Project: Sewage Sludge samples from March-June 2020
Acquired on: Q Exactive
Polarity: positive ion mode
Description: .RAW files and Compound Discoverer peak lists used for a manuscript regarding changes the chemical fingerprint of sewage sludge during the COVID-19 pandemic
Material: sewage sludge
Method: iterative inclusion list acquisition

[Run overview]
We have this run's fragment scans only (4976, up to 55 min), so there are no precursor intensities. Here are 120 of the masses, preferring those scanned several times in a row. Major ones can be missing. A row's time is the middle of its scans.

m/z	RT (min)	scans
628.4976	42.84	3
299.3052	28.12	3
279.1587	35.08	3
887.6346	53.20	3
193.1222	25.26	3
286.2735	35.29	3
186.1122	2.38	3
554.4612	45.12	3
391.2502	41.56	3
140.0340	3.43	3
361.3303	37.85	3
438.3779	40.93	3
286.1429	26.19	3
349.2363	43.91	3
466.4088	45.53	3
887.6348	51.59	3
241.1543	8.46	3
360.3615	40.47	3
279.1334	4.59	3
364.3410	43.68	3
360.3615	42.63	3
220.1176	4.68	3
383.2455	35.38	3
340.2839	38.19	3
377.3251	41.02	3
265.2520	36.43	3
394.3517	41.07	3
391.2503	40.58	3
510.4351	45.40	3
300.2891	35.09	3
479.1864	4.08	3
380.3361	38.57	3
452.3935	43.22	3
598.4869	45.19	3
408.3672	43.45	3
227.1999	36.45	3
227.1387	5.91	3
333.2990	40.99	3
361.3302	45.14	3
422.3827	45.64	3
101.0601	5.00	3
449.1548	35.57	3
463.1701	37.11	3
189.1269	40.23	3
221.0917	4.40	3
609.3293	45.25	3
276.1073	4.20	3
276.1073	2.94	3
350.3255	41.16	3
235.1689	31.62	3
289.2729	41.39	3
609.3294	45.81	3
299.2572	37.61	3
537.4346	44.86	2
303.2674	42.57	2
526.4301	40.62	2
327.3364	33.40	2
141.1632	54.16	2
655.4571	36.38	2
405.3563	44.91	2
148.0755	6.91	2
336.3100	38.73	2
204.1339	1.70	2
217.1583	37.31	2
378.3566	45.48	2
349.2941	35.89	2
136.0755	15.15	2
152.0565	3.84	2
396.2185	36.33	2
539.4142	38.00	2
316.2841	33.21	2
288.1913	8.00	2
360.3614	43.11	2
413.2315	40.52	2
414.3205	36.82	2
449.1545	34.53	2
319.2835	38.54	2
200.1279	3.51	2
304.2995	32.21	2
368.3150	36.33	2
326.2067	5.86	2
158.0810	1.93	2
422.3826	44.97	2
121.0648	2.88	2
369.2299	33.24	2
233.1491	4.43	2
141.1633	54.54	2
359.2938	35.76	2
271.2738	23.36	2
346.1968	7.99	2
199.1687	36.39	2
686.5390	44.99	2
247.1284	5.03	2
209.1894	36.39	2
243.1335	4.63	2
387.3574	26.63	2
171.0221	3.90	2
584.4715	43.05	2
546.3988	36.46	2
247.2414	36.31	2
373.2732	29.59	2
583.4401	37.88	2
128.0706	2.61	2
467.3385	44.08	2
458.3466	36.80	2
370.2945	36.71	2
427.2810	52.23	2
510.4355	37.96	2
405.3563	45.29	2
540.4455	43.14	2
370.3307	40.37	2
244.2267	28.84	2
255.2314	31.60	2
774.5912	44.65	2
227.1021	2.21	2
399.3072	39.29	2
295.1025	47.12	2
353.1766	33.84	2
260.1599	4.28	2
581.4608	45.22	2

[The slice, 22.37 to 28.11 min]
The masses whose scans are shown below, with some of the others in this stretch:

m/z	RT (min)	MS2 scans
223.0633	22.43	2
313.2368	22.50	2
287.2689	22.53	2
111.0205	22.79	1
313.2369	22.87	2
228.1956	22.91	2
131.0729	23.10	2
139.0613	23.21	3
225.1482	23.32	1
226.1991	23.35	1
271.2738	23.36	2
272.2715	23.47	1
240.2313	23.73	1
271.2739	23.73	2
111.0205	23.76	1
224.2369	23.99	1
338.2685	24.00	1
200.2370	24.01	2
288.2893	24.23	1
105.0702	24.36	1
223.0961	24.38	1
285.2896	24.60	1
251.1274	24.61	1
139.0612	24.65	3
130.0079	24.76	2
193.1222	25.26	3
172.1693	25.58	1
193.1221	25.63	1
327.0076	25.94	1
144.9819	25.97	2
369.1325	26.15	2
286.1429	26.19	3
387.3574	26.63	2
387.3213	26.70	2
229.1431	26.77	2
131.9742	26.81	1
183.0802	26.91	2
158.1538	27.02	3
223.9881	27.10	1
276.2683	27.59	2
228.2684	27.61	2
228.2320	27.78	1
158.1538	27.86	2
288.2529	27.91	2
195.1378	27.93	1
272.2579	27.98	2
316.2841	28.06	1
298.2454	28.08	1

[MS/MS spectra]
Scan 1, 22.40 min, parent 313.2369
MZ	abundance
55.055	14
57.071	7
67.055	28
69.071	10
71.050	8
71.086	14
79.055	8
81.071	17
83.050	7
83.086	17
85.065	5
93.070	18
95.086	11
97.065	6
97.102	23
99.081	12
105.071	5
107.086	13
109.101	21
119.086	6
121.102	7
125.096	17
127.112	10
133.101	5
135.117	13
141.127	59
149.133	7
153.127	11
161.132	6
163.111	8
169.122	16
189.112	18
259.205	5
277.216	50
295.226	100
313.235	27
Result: The ion is C18H33O4+. (p = 1.00).
Structure candidates for C18H32O4 [M+H]+, most likely first: CCCCCC(=O)CCCC(=O)CCCCCCCC(=O)O (in silico): 0.08; other: 0.92
Annotated peaks: 55.055 C4H7+; 57.071 C4H9+; 67.055 C5H7+; 69.071 C5H9+; 71.050 C4H7O+; 71.086 C5H11+; 79.055 C6H7+; 81.071 C6H9+; 83.050 C5H7O+; 83.086 C6H11+; 85.065 C5H9O+; 93.070 C7H9+; 95.086 C7H11+; 97.065 C6H9O+; 97.102 C7H13+; 99.081 C6H11O+; 105.071 C8H9+; 107.086 C8H11+; 109.101 C8H13+; 119.086 C9H11+; 121.102 C9H13+; 125.096 C8H13O+; 127.112 C8H15O+; 133.101 C10H13+; 135.117 C10H15+; 141.127 C9H17O+; 149.133 C11H17+; 153.127 C10H17O+; 161.132 C12H17+; 163.111 C11H15O+; 169.122 C10H17O2+; 189.112 C9H17O4+; 277.216 C18H29O2+; 313.235 C18H33O4+ precursor

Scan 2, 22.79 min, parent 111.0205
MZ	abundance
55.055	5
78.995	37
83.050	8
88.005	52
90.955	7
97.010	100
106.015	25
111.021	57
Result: Neutral losses: CH4O to 78.995.

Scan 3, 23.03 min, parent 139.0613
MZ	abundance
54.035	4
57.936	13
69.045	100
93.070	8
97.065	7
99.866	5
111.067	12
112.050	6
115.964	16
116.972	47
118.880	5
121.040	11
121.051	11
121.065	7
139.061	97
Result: Neutral losses: H2O to 121.051, CO to 111.067. By mass alone: 121.051 C5H5N4+, 111.067 C4H7N4+, 93.070 C7H9+.

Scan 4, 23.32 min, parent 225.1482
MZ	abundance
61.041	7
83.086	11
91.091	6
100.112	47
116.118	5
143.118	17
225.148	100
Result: Ion formula probably C13H21O3+. This ion alone may not settle the call.

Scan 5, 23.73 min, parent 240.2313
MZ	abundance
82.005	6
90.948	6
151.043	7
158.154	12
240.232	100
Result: Ion formula probably C15H30NO+. A better scan would help confirm this.

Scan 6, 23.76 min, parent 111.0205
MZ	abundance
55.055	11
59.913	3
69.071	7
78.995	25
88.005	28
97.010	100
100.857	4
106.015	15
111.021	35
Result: Neutral losses: CH4O to 78.995.

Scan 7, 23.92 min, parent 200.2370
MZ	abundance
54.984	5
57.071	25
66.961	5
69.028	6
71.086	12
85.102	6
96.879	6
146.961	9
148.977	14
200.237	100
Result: The ion is C13H30N+.

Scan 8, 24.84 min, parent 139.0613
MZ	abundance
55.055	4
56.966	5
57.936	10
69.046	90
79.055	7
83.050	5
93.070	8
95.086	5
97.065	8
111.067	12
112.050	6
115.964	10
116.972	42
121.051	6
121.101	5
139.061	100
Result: Neutral losses: CO to 111.067. By mass alone: 121.051 C5H5N4+, 112.050 C4H6N3O+, 111.067 C4H7N4+, 97.065 C6H9O+.

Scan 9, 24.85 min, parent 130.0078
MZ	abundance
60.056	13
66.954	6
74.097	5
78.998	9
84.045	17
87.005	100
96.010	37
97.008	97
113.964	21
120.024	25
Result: No confident match or formula.

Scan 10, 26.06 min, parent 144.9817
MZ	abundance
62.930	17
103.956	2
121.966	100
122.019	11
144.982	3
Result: Reads as inorganic or metal-containing ion. (p = 0.80)

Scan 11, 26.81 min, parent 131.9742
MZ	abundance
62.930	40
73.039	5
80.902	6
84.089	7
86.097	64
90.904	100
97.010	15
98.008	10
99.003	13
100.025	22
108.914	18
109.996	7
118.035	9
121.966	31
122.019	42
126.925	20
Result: Unassigned.

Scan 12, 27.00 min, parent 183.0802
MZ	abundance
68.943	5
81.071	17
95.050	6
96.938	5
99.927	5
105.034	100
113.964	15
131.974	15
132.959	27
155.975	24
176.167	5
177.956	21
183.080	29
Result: Benzophenone, O=C(c1ccccc1)c1ccccc1; C13H10O, [M+H]+. No standard was run.

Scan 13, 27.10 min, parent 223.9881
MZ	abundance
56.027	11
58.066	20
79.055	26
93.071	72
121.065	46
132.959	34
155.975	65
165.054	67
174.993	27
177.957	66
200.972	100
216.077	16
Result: Reads as inorganic or metal-containing ion. A better scan would help confirm this. (p = 0.78)

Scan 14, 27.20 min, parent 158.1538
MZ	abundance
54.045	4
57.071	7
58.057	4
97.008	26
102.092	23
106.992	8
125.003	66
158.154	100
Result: Likely formula C9H19NO ([M+H]+, ion C9H20NO+).

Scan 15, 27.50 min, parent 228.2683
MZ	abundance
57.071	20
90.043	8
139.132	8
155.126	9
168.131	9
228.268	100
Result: The ion is C15H34N+. A better scan would help confirm this.

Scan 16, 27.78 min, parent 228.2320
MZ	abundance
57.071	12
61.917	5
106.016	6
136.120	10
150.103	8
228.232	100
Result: The ion is C14H30NO+.

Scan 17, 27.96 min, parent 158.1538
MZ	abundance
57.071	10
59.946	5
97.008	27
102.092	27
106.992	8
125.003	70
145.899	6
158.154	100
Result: Likely formula C9H19NO ([M+H]+, ion C9H20NO+).

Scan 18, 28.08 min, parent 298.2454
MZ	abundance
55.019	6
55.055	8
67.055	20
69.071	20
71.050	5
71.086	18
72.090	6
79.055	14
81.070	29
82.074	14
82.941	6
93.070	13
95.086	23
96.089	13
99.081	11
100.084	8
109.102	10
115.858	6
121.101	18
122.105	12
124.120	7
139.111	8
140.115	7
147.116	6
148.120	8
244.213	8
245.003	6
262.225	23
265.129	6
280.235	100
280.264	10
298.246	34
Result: The ion is C18H33O3+. What was isolated is the M+1 isotope of that ion. (p = 0.98)

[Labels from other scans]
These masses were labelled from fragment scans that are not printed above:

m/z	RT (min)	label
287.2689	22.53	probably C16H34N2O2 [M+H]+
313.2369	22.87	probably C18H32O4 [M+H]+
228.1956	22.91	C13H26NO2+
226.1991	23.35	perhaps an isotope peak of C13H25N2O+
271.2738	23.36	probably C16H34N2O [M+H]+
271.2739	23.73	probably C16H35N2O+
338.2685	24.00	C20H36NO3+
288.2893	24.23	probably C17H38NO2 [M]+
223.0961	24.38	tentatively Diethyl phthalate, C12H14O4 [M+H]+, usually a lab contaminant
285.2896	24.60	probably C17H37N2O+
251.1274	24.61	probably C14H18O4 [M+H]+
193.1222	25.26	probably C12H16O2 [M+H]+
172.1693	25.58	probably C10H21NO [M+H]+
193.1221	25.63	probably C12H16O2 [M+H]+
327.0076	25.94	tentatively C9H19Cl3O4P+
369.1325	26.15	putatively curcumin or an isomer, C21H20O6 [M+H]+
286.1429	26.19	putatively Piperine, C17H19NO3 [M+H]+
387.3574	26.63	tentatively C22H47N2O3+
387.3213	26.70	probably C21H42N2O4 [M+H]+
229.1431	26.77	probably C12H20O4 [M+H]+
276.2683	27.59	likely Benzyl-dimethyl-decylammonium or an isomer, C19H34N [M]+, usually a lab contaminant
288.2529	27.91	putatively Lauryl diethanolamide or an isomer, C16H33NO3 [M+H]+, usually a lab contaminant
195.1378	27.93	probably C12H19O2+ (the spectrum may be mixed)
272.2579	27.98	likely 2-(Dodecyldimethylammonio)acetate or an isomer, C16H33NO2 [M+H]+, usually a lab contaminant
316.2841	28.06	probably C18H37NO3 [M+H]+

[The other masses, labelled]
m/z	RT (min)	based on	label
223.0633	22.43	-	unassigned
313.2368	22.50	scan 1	C18H33O4+
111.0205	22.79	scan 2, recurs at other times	unassigned (perhaps background, or a peak's tail)
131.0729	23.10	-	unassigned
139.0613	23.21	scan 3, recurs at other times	unassigned (perhaps background, or a peak's tail)
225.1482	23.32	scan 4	tentatively C13H21O3+
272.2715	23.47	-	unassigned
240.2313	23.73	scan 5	tentatively C15H30NO+
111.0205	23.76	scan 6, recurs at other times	unassigned (perhaps background, or a peak's tail)
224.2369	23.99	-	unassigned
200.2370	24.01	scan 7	probably C13H30N+
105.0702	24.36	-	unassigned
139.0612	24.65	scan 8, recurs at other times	unassigned (perhaps background, or a peak's tail)
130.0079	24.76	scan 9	unassigned
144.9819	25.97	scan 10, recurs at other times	probably an inorganic or metal-containing ion (perhaps background, or a peak's tail)
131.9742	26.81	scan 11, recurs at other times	unassigned (perhaps background, or a peak's tail)
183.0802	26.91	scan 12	likely Benzophenone, C13H10O [M+H]+, usually a lab contaminant
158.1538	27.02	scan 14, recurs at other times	probably C9H19NO [M+H]+ (perhaps background, or a peak's tail)
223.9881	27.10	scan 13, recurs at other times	probably an inorganic or metal-containing ion (perhaps background, or a peak's tail)
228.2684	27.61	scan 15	probably C15H34N+
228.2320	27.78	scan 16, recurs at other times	probably C14H30NO+ (perhaps background, or a peak's tail)
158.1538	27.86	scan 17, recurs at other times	probably C9H19NO [M+H]+ (perhaps background, or a peak's tail)
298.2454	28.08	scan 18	perhaps an isotope peak of C18H33O3+